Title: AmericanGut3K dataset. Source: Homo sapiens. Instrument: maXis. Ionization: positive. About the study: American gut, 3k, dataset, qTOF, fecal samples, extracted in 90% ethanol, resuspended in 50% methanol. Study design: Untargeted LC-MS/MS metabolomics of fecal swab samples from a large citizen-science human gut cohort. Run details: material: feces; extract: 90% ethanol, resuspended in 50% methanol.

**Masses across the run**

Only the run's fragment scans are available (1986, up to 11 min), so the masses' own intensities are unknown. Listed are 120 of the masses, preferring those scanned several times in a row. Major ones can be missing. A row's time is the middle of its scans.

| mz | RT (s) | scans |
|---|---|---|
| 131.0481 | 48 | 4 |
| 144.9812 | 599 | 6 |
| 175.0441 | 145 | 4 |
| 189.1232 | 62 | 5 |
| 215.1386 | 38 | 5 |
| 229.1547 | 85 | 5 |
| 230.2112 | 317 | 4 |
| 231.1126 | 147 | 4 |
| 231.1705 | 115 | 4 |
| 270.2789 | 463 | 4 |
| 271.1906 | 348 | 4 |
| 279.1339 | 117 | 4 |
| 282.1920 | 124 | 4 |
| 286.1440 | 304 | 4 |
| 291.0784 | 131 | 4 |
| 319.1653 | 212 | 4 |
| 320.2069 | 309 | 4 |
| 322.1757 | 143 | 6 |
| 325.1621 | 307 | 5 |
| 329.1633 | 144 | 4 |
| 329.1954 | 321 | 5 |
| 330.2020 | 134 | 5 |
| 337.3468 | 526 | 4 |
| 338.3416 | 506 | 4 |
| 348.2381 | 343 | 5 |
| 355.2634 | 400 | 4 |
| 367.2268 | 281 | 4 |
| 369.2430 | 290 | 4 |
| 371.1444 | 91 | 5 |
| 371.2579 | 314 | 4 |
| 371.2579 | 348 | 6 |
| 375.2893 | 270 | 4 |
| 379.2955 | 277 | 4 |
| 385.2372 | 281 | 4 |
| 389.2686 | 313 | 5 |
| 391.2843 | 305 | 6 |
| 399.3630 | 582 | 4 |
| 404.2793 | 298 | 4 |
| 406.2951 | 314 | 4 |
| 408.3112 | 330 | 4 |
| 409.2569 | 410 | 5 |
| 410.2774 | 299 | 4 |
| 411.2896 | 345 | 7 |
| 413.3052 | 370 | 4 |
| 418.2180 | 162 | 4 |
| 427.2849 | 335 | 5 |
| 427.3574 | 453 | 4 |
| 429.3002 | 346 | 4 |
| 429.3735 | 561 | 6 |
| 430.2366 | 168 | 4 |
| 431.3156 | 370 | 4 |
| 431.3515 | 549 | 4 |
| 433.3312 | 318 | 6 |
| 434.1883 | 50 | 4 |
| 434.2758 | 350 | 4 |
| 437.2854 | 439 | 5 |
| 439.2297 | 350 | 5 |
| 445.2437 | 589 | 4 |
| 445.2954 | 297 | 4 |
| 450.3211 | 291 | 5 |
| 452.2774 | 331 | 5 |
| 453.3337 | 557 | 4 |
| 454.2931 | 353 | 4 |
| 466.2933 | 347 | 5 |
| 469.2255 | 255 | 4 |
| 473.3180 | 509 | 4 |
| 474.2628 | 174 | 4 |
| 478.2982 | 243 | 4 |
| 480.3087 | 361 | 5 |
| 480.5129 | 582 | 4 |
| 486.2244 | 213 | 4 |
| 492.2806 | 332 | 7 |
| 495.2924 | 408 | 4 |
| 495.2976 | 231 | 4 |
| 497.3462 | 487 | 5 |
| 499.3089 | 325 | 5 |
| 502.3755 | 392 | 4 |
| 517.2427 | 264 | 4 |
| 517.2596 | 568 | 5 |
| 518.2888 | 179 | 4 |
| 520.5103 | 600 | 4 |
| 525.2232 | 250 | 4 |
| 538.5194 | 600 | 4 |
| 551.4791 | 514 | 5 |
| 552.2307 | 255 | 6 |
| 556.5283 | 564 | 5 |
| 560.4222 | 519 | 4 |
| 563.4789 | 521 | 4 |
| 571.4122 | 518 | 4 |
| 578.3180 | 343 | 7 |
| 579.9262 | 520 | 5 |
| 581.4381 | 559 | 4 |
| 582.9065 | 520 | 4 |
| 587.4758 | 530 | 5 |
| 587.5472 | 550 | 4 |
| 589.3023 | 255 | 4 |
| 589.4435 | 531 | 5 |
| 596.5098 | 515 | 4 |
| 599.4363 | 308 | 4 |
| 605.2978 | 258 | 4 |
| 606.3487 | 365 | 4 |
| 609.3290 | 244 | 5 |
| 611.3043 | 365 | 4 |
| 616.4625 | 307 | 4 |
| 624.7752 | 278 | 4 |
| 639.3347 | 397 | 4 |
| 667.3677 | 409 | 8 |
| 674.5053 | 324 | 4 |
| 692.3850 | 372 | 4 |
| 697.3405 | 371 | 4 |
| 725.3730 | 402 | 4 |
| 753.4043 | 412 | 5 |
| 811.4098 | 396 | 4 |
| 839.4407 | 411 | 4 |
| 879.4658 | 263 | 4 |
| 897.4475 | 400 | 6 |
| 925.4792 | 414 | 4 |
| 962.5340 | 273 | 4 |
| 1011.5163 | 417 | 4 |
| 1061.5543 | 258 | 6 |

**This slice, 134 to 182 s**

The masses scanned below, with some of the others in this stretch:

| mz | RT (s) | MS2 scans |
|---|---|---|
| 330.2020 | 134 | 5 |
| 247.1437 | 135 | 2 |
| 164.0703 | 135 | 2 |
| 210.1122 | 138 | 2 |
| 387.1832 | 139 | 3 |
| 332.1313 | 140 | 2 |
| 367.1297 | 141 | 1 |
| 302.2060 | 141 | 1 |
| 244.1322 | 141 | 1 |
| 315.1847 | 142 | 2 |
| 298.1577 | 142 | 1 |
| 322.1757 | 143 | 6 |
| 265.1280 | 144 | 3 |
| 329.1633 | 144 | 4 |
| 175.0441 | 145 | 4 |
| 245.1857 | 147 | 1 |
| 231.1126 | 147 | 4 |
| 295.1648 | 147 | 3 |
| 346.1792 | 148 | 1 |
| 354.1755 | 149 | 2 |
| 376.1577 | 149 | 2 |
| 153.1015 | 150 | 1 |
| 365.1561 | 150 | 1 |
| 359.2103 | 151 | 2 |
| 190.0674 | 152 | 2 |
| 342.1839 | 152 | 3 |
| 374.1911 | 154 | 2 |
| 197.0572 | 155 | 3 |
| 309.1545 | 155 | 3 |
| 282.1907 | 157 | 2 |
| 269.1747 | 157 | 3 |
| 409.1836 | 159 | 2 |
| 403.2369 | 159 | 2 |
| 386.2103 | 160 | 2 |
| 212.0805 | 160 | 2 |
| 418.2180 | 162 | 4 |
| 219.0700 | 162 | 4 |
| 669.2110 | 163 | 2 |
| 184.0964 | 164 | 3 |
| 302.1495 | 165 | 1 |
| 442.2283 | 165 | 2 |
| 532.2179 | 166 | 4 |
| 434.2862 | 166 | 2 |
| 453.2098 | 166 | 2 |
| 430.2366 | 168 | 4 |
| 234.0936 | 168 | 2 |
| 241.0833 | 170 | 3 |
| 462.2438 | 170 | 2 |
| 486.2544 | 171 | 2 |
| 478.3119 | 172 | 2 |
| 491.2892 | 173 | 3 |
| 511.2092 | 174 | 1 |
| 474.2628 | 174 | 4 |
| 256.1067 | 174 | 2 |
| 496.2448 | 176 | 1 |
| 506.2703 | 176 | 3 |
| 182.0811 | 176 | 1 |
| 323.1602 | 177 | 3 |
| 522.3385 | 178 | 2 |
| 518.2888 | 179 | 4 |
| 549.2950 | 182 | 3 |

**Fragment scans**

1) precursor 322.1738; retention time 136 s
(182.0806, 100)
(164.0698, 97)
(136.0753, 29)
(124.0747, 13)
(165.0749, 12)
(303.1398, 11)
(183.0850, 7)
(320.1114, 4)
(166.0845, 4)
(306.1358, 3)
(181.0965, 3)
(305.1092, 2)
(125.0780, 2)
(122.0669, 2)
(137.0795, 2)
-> Tentative composition C16H24N3O4+. Estimated probability 0.79.
Assigned peaks:
182.0806 C9H12NO3+
164.0698 C9H10NO2+
136.0753 C8H10NO+
124.0747 C7H10NO+

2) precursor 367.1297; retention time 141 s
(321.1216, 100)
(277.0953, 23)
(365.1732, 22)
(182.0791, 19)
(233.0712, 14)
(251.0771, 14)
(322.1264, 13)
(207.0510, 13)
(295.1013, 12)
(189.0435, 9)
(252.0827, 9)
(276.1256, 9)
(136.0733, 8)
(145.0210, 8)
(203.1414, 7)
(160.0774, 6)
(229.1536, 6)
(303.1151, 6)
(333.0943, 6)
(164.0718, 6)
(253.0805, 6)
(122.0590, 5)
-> Tentative composition C20H19N2O5+. This scan alone may not settle the call. Estimated probability 0.79.
Assigned peaks:
321.1216 C19H17N2O3+
277.0953 C17H13N2O2+
253.0805 C11H13N2O5+
251.0771 C12H13NO5+•
233.0712 C15H9N2O+
207.0510 C10H9NO4+•
122.0590 C7H8NO+

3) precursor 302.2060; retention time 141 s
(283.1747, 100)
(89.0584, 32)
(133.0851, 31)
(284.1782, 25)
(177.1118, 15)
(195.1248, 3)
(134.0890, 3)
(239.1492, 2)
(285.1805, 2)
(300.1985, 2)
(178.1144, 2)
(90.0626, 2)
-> Reads as magnesium adduct ion (MgC16H31O2Na+). Estimated probability 0.53.

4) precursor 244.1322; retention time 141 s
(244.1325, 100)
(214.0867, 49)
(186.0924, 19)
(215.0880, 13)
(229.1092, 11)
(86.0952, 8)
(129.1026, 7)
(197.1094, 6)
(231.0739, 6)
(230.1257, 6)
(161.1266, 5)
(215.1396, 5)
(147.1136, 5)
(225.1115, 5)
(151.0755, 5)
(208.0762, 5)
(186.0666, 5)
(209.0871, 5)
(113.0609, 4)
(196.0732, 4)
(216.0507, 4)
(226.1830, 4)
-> Tentative composition C15H18NO2+.

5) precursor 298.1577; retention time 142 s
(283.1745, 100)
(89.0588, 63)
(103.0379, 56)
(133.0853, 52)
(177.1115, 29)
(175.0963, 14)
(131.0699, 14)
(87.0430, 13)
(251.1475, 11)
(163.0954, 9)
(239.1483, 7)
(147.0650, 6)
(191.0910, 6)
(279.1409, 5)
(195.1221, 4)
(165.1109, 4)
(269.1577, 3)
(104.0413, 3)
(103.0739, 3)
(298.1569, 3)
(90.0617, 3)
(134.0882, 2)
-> By mass alone: 89.0588 C4H9O2+, 87.0430 C4H7O2+. Commonly read as 89.0588 (polyethylene glycol unit), though other structures fit. No confident formula. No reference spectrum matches.

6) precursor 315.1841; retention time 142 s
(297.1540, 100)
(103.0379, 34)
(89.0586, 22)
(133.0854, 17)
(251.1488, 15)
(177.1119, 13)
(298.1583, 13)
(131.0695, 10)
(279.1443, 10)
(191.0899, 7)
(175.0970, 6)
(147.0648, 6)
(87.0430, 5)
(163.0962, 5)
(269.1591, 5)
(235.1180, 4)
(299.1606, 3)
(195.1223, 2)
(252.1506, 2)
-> Reads as magnesium adduct ion (MgC15H31O3S+). Estimated probability 0.50.

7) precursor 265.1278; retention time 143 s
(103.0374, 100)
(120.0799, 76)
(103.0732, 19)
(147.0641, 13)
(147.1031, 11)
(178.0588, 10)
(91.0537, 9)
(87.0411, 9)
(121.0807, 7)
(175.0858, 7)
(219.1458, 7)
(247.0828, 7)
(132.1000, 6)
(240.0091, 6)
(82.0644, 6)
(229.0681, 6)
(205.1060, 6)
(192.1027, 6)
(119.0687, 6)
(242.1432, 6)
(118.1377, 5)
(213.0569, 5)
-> By mass alone: 120.0799 C8H10N+, 82.0644 C5H8N+. Commonly read as 120.0799 (phenylalanine immonium), though other structures fit. Ranked ion formulas (unconfirmed): C12H17N4O3+ 0.44. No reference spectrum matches.

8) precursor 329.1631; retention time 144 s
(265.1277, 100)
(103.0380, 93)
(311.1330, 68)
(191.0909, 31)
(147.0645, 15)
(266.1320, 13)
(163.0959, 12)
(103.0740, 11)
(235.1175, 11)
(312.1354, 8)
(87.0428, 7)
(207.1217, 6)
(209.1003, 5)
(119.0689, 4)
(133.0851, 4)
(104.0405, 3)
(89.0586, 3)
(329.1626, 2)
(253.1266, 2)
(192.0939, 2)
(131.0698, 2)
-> By mass alone: 103.0380 C4H7O3+, 87.0428 C4H7O2+. No confident formula. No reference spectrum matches.

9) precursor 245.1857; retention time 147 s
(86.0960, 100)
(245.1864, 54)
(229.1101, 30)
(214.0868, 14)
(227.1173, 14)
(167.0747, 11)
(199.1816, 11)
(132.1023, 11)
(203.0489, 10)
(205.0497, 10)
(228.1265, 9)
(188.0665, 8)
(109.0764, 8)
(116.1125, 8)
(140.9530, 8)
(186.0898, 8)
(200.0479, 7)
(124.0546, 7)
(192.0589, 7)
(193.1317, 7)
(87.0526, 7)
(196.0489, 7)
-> Likely formula C12H24N2O3 ([M+H]+, ion C12H25N2O3+). Estimated probability 0.90. Likely class: Carboxylic acids and derivatives.
Candidates for C12H24N2O3 [M+H]+, with the chance of each:
Leucylleucine, CC(C)CC(N)C(=O)NC(CC(C)C)C(=O)O: 0.19
H-Leu-Ile-OH, CCC(C)C(NC(=O)C(N)CC(C)C)C(=O)O: 0.11
H-Ile-Leu-OH, CCC(C)C(N)C(=O)NC(CC(C)C)C(=O)O: 0.04
something else: 0.66
Assigned peaks:
245.1864 C12H25N2O3+ (precursor)
132.1023 C6H14NO2+
109.0764 C6H9N2+
86.0960 C5H12N+

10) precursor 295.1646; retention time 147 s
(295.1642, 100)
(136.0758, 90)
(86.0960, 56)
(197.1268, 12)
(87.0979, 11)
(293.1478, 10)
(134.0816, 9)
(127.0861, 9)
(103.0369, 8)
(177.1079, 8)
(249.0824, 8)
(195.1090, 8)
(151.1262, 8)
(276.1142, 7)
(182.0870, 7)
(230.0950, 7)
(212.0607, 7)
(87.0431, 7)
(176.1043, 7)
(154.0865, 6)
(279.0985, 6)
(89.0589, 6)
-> Likely formula C15H22N2O4 ([M+H]+, ion C15H23N2O4+). Estimated probability 0.83. Likely class: Carboxylic acids and derivatives.
Assigned peaks:
295.1642 C15H23N2O4+ (precursor)
197.1268 C10H17N2O2+
154.0865 C8H12NO2+
136.0758 C8H10NO+
134.0816 C5H12NO3+
127.0861 C6H11N2O+
87.0431 C4H7O2+
86.0960 C5H12N+

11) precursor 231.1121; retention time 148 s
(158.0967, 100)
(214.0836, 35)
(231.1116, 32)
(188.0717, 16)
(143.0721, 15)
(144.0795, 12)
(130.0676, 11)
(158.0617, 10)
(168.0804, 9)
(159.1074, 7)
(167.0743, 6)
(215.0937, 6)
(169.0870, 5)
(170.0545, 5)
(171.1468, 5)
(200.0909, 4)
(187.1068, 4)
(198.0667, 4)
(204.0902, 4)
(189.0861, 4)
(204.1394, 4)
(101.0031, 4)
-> [M+H]+ of C13H14N2O2, probably Tetrahydroharman-3-carboxylic acid, CC1NC(C(=O)O)Cc2c1[nH]c1ccccc21. Estimated probability 0.77. Likely class: Harmala alkaloids. This scan alone may not settle the call.
Candidates for C13H14N2O2 [M+H]+, with the chance of each:
Tetrahydroharman-3-carboxylic acid, CC1NC(C(=O)O)Cc2c1[nH]c1ccccc21: 0.77
something else: 0.23
Assigned peaks:
231.1116 C13H15N2O2+ (precursor)
168.0804 C12H10N+
158.0967 C11H12N+
144.0795 C10H10N+
143.0721 C10H9N+•

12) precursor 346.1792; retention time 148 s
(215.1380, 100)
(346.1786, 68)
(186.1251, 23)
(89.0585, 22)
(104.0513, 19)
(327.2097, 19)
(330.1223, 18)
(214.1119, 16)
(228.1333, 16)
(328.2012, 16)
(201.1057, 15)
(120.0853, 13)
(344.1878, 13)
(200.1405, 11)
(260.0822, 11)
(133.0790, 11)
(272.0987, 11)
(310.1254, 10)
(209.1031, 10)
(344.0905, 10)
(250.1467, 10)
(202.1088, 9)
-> Tentative composition C15H28N3O4S+. Estimated probability 0.57.
Candidates for C15H27N3O4S [M+H]+, with the chance of each:
Met-Pro-Val, CSCCC(N)C(=O)N1CCCC1C(=O)NC(C(=O)O)C(C)C: 0.21
Met-Val-Pro, CSCCC(N)C(=O)NC(C(=O)N1CCCC1C(=O)O)C(C)C: 0.04
CCCC(NC(=O)C1CCCN1C(=O)C(N)CCSC)C(=O)O (in silico): 0.03
something else: 0.72
Assigned peaks:
346.1786 C15H28N3O4S+ (precursor)
260.0822 C10H16N2O4S+•
250.1467 C11H24NO3S+
228.1333 C10H18N3O3+
215.1380 C10H19N2O3+
209.1031 C11H15NO3+•
201.1057 C9H17N2OS+
133.0790 C5H13N2S+

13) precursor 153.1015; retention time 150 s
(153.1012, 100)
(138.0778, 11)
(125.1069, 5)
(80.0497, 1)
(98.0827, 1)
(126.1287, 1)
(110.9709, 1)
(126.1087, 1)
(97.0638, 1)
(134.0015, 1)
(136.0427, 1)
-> Likely formula C8H12N2O ([M+H]+, ion C8H13N2O+). Estimated probability 0.75.
Candidates for C8H12N2O [M+H]+, with the chance of each:
2-isopropyl-3-methoxypyrazine, COc1nccnc1C(C)C: 0.44
2-isopropyl-6-methoxypyrazine, COc1cncc(C(C)C)n1: 0.05
2-Isopropyl-5-methoxypyrazine, COc1cnc(C(C)C)cn1: 0.04
something else: 0.47
Assigned peaks:
153.1012 C8H13N2O+ (precursor)
138.0778 C7H10N2O+•
125.1069 C7H13N2+
97.0638 C6H9O+
80.0497 C5H6N+

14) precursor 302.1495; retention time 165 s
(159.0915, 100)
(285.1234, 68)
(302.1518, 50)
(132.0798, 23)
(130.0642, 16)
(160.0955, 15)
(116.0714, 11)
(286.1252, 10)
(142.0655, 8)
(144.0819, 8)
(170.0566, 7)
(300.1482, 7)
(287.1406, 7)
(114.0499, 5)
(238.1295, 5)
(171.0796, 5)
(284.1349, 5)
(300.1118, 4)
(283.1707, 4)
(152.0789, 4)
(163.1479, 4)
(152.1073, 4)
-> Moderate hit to trp-pro, NC(Cc1c[nH]c2ccccc12)C(=O)N1CCCC1C(=O)O; C16H19N3O3 as [M+H]+. The formula is firmer than the structure. Class: Organic acids and derivatives > Carboxylic acids and derivatives.
Assigned peaks:
285.1234 C16H17N2O3+
170.0566 C6H8N3O3+
159.0915 C10H11N2+
132.0798 C9H10N+

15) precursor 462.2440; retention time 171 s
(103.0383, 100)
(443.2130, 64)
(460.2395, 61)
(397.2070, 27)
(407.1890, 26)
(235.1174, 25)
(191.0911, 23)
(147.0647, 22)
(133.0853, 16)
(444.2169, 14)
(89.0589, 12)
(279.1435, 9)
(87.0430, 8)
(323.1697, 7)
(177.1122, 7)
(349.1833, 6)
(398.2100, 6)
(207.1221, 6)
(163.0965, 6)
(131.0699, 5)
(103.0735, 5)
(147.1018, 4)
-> By mass alone: 103.0383 C4H7O3+, 89.0589 C4H9O2+, 87.0430 C4H7O2+. No confident formula. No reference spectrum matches.

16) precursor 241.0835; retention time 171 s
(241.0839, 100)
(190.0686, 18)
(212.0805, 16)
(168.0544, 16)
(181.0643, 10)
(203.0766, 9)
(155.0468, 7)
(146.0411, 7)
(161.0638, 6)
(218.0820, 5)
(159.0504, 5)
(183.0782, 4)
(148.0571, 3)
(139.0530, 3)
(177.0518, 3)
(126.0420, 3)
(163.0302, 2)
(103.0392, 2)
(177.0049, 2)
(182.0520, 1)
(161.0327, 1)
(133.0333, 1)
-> Tentative composition C13H14NaO3+. This ion alone may not settle the call. Estimated probability 0.84.
Assigned peaks:
241.0839 C13H14NaO3+ (precursor)
212.0805 C12H13NaO2+•
183.0782 C11H12NaO+
181.0643 C13H9O+
177.0518 C8H10NaO3+
168.0544 C10H9NaO+•
155.0468 C9H8NaO+
139.0530 C11H7+
103.0392 C4H7O3+

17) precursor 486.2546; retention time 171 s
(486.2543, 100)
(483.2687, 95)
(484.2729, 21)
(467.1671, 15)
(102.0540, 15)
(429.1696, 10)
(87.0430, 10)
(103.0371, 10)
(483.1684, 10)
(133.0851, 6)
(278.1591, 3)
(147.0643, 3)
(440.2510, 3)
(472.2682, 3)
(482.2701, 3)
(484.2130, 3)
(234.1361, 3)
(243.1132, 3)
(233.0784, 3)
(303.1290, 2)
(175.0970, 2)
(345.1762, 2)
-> Tentative composition C21H36N5O8+. The call may need more than this one scan. Much of the strong signal is not assigned to this ion.

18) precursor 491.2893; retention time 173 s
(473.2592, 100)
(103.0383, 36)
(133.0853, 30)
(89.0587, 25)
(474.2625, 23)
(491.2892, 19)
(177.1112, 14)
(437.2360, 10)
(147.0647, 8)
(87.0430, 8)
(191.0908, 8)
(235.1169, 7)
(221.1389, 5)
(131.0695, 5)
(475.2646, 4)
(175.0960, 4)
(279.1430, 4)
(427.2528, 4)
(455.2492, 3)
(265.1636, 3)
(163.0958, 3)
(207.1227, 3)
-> Tentative composition C28H44O5P+. The call may need more than this one scan.

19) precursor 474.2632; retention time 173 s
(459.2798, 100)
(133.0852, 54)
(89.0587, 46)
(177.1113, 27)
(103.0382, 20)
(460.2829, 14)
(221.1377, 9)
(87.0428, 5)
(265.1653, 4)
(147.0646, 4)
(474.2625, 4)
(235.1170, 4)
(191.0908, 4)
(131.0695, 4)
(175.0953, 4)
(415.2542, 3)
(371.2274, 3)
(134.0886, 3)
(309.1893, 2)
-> By mass alone: 103.0382 C4H7O3+, 89.0587 C4H9O2+. Commonly read as 89.0587 (polyethylene glycol unit), though other structures fit. No confident formula. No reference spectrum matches.

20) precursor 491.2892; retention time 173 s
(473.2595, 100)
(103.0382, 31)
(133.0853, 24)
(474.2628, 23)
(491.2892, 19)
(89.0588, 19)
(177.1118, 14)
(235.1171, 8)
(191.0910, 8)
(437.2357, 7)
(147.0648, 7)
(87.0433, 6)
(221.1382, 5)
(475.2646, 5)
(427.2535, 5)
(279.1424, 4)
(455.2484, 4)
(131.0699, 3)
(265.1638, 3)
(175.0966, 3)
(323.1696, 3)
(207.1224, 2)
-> Tentative composition C28H44O5P+. The call may need more than this one scan.

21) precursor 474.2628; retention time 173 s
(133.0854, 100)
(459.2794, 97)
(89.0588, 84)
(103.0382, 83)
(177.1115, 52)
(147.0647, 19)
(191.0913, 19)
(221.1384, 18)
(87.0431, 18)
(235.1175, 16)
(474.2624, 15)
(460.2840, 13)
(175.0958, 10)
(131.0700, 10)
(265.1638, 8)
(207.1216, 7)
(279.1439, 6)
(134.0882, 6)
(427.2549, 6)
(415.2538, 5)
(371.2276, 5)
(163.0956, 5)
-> By mass alone: 103.0382 C4H7O3+, 89.0588 C4H9O2+, 87.0431 C4H7O2+. Commonly read as 89.0588 (polyethylene glycol unit), though other structures fit. No confident formula. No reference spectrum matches.

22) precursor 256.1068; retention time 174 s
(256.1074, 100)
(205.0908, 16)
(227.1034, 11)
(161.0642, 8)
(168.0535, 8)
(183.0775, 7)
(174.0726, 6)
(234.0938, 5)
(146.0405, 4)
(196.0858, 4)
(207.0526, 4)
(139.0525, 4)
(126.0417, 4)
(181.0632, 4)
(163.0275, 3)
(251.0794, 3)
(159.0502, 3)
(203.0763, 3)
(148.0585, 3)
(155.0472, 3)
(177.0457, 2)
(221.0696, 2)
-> Precursor loses H2O + NH3 to 221.0696, C2H4O2 to 196.0858. No confident formula. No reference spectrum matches.

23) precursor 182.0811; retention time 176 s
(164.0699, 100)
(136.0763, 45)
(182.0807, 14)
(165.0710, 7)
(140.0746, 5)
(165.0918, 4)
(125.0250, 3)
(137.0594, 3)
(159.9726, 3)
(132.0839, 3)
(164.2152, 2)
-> Likely formula C9H11NO3 ([M+H]+, ion C9H12NO3+). Estimated probability 0.98.
Assigned peaks:
182.0807 C9H12NO3+ (precursor)
164.0699 C9H10NO2+
136.0763 C8H10NO+

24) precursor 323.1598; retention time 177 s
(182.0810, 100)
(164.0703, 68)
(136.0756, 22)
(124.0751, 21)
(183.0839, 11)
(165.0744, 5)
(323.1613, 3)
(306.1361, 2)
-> Tentative composition C16H23N2O5+. Estimated probability 0.51.
Assigned peaks:
323.1613 C16H23N2O5+ (precursor)
182.0810 C9H12NO3+
164.0703 C9H10NO2+
136.0756 C8H10NO+
124.0751 C7H10NO+

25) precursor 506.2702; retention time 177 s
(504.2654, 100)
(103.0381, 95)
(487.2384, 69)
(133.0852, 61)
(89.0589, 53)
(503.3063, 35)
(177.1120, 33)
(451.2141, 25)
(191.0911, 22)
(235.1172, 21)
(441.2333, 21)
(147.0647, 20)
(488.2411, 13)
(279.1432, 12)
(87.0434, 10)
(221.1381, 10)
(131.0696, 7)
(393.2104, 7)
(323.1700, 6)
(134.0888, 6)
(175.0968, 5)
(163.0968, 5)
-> By mass alone: 103.0381 C4H7O3+, 89.0589 C4H9O2+, 87.0434 C4H7O2+. Commonly read as 89.0589 (polyethylene glycol unit), though other structures fit. No confident formula. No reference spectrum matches.

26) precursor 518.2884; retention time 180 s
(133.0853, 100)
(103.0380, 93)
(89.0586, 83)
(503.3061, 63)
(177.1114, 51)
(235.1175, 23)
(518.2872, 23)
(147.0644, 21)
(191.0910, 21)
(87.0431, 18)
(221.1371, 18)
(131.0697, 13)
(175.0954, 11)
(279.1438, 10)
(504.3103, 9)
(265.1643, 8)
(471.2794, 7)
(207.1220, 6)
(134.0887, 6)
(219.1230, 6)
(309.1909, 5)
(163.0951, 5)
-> By mass alone: 103.0380 C4H7O3+, 89.0586 C4H9O2+, 87.0431 C4H7O2+. Commonly read as 89.0586 (polyethylene glycol unit), though other structures fit. Ranked ion formulas (unconfirmed): C25H45NO8P+ 0.19. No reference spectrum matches.

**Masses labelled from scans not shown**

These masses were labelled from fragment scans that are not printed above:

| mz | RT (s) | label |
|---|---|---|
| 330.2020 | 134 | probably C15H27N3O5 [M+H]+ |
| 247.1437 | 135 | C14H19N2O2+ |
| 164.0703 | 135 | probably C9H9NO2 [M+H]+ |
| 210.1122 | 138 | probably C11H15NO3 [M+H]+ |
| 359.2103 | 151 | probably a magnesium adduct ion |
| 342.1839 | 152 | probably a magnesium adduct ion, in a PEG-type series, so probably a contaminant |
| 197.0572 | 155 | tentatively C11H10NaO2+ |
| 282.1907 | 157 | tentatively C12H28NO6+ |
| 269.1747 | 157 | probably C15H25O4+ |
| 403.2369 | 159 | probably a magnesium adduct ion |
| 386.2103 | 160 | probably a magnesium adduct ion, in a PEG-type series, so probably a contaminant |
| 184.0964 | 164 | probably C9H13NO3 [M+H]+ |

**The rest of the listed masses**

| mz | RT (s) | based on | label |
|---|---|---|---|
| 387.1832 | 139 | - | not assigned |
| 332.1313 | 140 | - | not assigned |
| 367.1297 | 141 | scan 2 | tentatively C20H19N2O5+ |
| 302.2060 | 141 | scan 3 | probably a magnesium adduct ion |
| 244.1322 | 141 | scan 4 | tentatively C15H18NO2+ |
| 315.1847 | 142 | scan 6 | probably a magnesium adduct ion |
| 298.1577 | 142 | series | likely a PEG-type polymer or detergent, one of a series 44.026 Da apart in neutral mass |
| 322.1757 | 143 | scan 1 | tentatively C16H24N3O4+ |
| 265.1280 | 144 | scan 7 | not assigned |
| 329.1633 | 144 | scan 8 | not assigned |
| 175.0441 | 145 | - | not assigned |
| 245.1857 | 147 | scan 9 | probably C12H24N2O3 [M+H]+ |
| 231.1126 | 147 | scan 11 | likely Tetrahydroharman-3-carboxylic acid, C13H14N2O2 [M+H]+ |
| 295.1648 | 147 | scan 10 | probably C15H22N2O4 [M+H]+ |
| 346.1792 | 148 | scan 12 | tentatively C15H28N3O4S+ |
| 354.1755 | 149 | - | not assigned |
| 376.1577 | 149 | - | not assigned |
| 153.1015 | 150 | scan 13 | probably C8H12N2O [M+H]+ |
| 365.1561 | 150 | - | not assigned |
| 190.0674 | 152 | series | likely a PEG-type polymer or detergent, one of a series 44.026 Da apart in neutral mass |
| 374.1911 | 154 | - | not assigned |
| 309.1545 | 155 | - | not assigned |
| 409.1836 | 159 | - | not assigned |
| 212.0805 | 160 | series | likely a PEG-type polymer or detergent, one of a series 44.026 Da apart in neutral mass |
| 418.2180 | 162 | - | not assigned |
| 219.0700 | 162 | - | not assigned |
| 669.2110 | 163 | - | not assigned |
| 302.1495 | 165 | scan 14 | tentatively trp-pro or an isomer, C16H19N3O3 [M+H]+ |
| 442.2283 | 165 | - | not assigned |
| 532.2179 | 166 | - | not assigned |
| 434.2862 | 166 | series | likely a PEG-type polymer or detergent, one of a series 44.026 Da apart in neutral mass |
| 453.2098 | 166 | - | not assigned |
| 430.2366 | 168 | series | likely a PEG-type polymer or detergent, one of a series 44.026 Da apart in neutral mass |
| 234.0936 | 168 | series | likely a PEG-type polymer or detergent, one of a series 44.026 Da apart in neutral mass |
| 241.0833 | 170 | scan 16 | tentatively C13H14NaO3+ |
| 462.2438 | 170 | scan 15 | not assigned |
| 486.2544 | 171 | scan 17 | tentatively C21H36N5O8+ (the spectrum may be mixed) |
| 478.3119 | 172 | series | likely a PEG-type polymer or detergent, one of a series 44.026 Da apart in neutral mass |
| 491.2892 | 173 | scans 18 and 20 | tentatively C28H44O5P+ |
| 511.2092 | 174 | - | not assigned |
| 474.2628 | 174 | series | likely a PEG-type polymer or detergent, one of a series 44.026 Da apart in neutral mass |
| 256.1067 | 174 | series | likely a PEG-type polymer or detergent, one of a series 44.026 Da apart in neutral mass |
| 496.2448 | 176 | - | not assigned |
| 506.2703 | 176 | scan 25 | not assigned |
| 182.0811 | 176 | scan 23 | probably C9H11NO3 [M+H]+ |
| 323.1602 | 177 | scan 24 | tentatively C16H23N2O5+ |
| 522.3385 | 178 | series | likely a PEG-type polymer or detergent, one of a series 44.026 Da apart in neutral mass |
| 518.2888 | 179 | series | likely a PEG-type polymer or detergent, one of a series 44.026 Da apart in neutral mass |
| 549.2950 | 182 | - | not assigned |